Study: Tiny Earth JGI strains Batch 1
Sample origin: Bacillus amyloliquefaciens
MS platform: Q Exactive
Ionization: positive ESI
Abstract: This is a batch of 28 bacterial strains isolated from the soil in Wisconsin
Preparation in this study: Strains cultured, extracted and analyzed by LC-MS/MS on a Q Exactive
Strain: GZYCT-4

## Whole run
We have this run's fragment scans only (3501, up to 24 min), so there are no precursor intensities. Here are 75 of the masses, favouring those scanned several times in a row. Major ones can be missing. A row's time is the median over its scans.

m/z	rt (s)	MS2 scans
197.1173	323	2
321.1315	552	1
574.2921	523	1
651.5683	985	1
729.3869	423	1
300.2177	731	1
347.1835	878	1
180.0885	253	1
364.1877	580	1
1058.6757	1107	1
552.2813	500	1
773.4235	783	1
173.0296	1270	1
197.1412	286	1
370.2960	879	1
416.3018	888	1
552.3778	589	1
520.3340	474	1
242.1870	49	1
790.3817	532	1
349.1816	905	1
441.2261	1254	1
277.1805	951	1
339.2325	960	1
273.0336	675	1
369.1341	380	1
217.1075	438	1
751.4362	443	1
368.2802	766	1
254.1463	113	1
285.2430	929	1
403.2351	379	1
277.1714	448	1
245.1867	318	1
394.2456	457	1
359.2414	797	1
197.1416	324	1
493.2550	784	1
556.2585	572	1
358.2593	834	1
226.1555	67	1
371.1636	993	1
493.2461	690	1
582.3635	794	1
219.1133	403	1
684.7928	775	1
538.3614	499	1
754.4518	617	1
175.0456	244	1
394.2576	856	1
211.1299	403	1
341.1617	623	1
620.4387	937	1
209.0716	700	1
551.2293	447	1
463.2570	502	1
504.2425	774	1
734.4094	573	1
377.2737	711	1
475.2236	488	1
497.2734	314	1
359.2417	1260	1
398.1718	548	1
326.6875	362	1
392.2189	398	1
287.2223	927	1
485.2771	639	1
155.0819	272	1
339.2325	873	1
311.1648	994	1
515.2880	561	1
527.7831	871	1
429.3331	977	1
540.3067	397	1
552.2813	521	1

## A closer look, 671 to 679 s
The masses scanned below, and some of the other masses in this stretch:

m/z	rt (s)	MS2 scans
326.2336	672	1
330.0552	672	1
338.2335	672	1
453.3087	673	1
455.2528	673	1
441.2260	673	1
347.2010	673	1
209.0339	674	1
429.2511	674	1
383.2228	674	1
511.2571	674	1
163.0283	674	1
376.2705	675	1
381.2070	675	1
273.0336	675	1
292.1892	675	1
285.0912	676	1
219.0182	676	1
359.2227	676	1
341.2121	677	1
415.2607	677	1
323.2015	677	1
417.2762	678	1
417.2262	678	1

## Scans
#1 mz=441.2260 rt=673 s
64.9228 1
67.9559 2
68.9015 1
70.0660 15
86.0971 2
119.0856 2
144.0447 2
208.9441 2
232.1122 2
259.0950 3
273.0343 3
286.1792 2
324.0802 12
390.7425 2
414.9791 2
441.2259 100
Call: Small ions: 144.0447 C9H6NO+, 119.0856 C9H11+, 86.0971 C5H12N+. No formula scored well. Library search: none.

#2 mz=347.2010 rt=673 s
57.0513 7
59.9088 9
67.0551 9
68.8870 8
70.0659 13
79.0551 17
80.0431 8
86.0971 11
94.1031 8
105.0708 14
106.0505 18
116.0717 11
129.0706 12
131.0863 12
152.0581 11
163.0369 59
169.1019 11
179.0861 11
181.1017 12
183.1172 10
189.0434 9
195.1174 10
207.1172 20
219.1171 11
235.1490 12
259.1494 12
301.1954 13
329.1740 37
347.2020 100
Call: Mass differences fit CH2O2 to 301.1954. Small ions: 169.1019 C13H13+, 131.0863 C10H11+, 129.0706 C10H9+, 106.0505 C3H8NO3+, 86.0971 C5H12N+. Commonly read as 86.0971 (leucine or isoleucine immonium), though other structures fit. No formula scored well. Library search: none.

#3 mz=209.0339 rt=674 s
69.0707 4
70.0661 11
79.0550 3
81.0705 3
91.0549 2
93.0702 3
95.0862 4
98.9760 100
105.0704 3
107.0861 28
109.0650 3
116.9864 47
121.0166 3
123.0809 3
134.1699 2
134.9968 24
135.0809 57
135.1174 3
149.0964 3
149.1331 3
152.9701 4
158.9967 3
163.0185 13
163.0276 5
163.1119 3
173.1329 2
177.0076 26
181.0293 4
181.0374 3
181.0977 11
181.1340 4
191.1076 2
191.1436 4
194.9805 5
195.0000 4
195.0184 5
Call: Likely calcium adduct ion: CaC6H12NO3Na+. Estimated probability 0.71.

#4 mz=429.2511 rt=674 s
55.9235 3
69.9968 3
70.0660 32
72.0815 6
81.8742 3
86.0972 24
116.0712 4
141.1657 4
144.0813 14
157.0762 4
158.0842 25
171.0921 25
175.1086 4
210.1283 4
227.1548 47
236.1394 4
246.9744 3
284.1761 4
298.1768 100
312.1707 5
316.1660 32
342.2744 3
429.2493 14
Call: Ion C23H33N4O4+, likely [M+H]+ of C23H32N4O4; structure open. Estimated probability 0.81.
Peak assignments: 70.0660 C4H8N+ | 72.0815 C4H10N+ | 86.0972 C5H12N+ | 144.0813 C10H10N+ | 157.0762 C10H9N2+ | 158.0842 C10H10N2+• | 171.0921 C11H11N2+ | 210.1283 C15H16N+ | 227.1548 C15H19N2+ | 284.1761 C17H22N3O+ | 298.1768 C14H24N3O4+ | 316.1660 C17H22N3O3+ | 429.2493 C23H33N4O4+ precursor

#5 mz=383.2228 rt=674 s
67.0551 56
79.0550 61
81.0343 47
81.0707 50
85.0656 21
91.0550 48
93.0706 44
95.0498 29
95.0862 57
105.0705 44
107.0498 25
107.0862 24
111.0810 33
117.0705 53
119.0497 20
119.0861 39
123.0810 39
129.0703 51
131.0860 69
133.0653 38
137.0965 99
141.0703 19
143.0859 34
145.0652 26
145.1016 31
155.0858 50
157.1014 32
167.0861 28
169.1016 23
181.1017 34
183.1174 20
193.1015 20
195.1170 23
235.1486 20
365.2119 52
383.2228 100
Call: Composition C24H31O4+; not identified further. Estimated probability 0.99.
Peak assignments: 67.0551 C5H7+ | 79.0550 C6H7+ | 81.0343 C5H5O+ | 81.0707 C6H9+ | 85.0656 C5H9O+ | 91.0550 C7H7+ | 93.0706 C7H9+ | 95.0498 C6H7O+ | 95.0862 C7H11+ | 105.0705 C8H9+ | 107.0498 C7H7O+ | 107.0862 C8H11+ | 111.0810 C7H11O+ | 117.0705 C9H9+ | 119.0497 C8H7O+ | 119.0861 C9H11+ | 123.0810 C8H11O+ | 129.0703 C10H9+ | 131.0860 C10H11+ | 133.0653 C9H9O+ | 137.0965 C9H13O+ | 141.0703 C11H9+ | 143.0859 C11H11+ | 145.0652 C10H9O+ | 145.1016 C11H13+ | 155.0858 C12H11+ | 157.1014 C12H13+ | 167.0861 C13H11+ | 169.1016 C13H13+ | 181.1017 C14H13+ | 183.1174 C14H15+ | 193.1015 C15H13+ | 195.1170 C15H15+ | 235.1486 C18H19+ | 365.2119 C24H29O3+ (H2O lost) | 383.2228 C24H31O4+ precursor

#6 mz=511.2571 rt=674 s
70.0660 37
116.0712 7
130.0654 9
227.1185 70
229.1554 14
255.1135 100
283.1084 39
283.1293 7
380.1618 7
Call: Ion C27H35N4O6+, likely [M+H]+ of C27H34N4O6; structure open. Estimated probability 0.96.
Peak assignments: 70.0660 C4H8N+ | 116.0712 C5H10NO2+ | 130.0654 C9H8N+ | 227.1185 C14H15N2O+ | 229.1554 C11H21N2O3+ | 255.1135 C15H15N2O2+ | 283.1084 C16H15N2O3+ | 283.1293 C13H19N2O5+ | 380.1618 C21H22N3O4+

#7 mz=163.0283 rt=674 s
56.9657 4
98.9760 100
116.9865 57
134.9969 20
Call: Likely inorganic or metal-containing ion. Estimated probability 0.80.

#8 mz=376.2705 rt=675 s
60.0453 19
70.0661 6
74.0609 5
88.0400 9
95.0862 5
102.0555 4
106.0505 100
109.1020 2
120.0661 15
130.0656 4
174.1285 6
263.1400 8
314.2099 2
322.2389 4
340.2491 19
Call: Tentative composition C19H38NO6+. This spectrum alone may not be enough to confirm it. Estimated probability 0.61.
Peak assignments: 60.0453 C2H6NO+ | 70.0661 C4H8N+ | 74.0609 C3H8NO+ | 88.0400 C3H6NO2+ | 95.0862 C7H11+ | 106.0505 C3H8NO3+ | 120.0661 C4H10NO3+ | 174.1285 C12H16N+ | 340.2491 C19H34NO4+ (2 H2O lost)

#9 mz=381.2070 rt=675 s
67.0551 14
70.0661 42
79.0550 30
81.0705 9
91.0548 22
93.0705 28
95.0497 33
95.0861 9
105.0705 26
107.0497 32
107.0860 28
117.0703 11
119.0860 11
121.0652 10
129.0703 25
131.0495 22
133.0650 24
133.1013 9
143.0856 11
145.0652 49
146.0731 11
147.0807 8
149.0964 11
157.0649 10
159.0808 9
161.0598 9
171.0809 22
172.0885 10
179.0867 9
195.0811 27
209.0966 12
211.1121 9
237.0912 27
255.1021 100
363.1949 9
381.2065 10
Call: Small ions: 159.0808 C11H11O+, 149.0964 C10H13O+, 147.0807 C10H11O+, 143.0856 C11H11+, 133.1013 C10H13+, 133.0650 C9H9O+, 129.0703 C10H9+, 121.0652 C8H9O+, 119.0860 C9H11+, 117.0703 C9H9+, 107.0860 C8H11+, 107.0497 C7H7O+, 105.0705 C8H9+, 95.0861 C7H11+, 95.0497 C6H7O+, 93.0705 C7H9+, 91.0548 C7H7+, 81.0705 C6H9+, 79.0550 C6H7+. Commonly read as 91.0548 (benzyl or tropylium), though other structures fit. No formula scored well. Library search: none.

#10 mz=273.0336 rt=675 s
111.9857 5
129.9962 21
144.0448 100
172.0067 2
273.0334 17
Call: Composition C13H9N2O3S+; not identified further. Estimated probability 1.00.
Peak assignments: 111.9857 C4H2NOS+ | 129.9962 C4H4NO2S+ | 144.0448 C9H6NO+ | 273.0334 C13H9N2O3S+ precursor

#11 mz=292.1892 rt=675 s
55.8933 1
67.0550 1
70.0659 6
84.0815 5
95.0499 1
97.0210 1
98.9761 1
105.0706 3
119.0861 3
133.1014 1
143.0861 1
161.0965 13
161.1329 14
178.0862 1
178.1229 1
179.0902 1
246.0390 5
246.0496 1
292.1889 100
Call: Ion C15H27NNaO3+, likely [M+Na]+ of C15H27NO3; structure open. This ion alone may not settle the call. Estimated probability 0.78.
Peak assignments: 67.0550 C5H7+ | 70.0659 C4H8N+ | 84.0815 C5H10N+ | 95.0499 C6H7O+ | 105.0706 C8H9+ | 119.0861 C9H11+ | 133.1014 C10H13+ | 143.0861 C11H11+ | 161.1329 C12H17+ | 178.1229 C11H16NO+ | 292.1889 C15H27NNaO3+ precursor

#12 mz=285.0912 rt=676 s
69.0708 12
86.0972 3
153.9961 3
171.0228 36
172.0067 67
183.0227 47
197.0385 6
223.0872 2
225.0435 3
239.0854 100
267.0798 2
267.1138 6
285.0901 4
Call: Ion C12H17N2O4S+, likely [M+H]+ of C12H16N2O4S; structure open. Estimated probability 0.93.
Peak assignments: 69.0708 C5H9+ | 171.0228 C6H7N2O2S+ | 172.0067 C6H6NO3S+ | 183.0227 C7H7N2O2S+ | 197.0385 C8H9N2O2S+ (C4H8O2 lost) | 239.0854 C11H15N2O2S+ (CH2O2 lost) | 285.0901 C12H17N2O4S+ precursor

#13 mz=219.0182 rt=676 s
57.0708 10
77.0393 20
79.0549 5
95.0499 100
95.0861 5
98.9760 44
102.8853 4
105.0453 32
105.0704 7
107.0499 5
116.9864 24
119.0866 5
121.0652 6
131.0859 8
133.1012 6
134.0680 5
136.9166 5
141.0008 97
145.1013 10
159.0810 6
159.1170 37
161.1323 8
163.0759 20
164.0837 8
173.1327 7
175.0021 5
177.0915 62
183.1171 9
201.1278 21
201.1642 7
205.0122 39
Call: Small ions: 105.0453 C6H5N2+. No formula scored well. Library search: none.

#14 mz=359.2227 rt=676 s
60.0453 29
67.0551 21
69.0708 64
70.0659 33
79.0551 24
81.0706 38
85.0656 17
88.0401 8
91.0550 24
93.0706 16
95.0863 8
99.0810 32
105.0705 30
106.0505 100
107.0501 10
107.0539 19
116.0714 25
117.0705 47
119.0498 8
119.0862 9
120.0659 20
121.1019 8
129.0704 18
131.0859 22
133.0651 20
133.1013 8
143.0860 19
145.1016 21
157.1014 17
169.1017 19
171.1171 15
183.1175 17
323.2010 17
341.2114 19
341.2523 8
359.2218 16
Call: Mass differences fit H2O to 341.2114, 2 H2O to 323.2010. Small ions: 171.1171 C13H15+, 169.1017 C13H13+, 157.1014 C12H13+, 145.1016 C11H13+, 143.0860 C11H11+, 133.1013 C10H13+, 131.0859 C10H11+, 129.0704 C10H9+, 121.1019 C9H13+, 120.0659 C4H10NO3+, 119.0862 C9H11+, 117.0705 C9H9+, 116.0714 C5H10NO2+, 106.0505 C3H8NO3+, 105.0705 C8H9+, 99.0810 C6H11O+, 95.0863 C7H11+, 93.0706 C7H9+, 91.0550 C7H7+, 88.0401 C3H6NO2+, 85.0656 C5H9O+, 81.0706 C6H9+. Commonly read as 91.0550 (benzyl or tropylium), though other structures fit. No formula scored well. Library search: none.

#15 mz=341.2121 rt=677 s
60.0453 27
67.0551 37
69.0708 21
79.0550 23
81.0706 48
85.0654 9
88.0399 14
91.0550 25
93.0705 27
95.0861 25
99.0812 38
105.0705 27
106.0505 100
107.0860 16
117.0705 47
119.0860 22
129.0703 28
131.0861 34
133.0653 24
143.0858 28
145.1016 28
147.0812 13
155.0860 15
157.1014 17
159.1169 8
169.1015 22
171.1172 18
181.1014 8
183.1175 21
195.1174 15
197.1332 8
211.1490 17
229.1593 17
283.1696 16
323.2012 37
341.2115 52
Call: Composition C22H29O3+; not identified further. Estimated probability 1.00.
Peak assignments: 67.0551 C5H7+ | 69.0708 C5H9+ | 79.0550 C6H7+ | 81.0706 C6H9+ | 85.0654 C5H9O+ | 91.0550 C7H7+ | 93.0705 C7H9+ | 95.0861 C7H11+ | 99.0812 C6H11O+ | 105.0705 C8H9+ | 107.0860 C8H11+ | 117.0705 C9H9+ | 119.0860 C9H11+ | 129.0703 C10H9+ | 131.0861 C10H11+ | 133.0653 C9H9O+ | 143.0858 C11H11+ | 145.1016 C11H13+ | 147.0812 C10H11O+ | 155.0860 C12H11+ | 157.1014 C12H13+ | 159.1169 C12H15+ | 169.1015 C13H13+ | 171.1172 C13H15+ | 181.1014 C14H13+ | 183.1175 C14H15+ | 195.1174 C15H15+ | 197.1332 C15H17+ | 211.1490 C16H19+ | 229.1593 C16H21O+ | 283.1696 C19H23O2+ (C3H6O lost) | 323.2012 C22H27O2+ (H2O lost) | 341.2115 C22H29O3+ precursor

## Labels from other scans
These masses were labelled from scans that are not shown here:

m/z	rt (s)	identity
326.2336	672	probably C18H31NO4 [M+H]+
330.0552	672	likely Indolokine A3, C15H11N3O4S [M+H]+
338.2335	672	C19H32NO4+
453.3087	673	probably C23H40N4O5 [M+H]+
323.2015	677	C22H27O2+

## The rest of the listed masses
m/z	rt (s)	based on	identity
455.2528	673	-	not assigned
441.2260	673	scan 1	not assigned
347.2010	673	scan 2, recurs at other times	not assigned (perhaps background, or a peak's tail)
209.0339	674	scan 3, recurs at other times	probably a calcium adduct ion (perhaps background, or a peak's tail)
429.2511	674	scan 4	probably C23H32N4O4 [M+H]+
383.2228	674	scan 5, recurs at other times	C24H31O4+ (perhaps background, or a peak's tail)
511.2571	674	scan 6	probably C27H34N4O6 [M+H]+
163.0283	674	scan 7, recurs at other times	probably an inorganic or metal-containing ion (perhaps background, or a peak's tail)
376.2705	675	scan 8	tentatively C19H38NO6+
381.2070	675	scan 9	not assigned
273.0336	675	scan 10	C13H9N2O3S+
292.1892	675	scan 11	probably C15H27NO3 [M+Na]+
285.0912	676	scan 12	probably C12H16N2O4S [M+H]+
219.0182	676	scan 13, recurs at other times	not assigned (perhaps background, or a peak's tail)
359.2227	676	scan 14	not assigned
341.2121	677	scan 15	C22H29O3+
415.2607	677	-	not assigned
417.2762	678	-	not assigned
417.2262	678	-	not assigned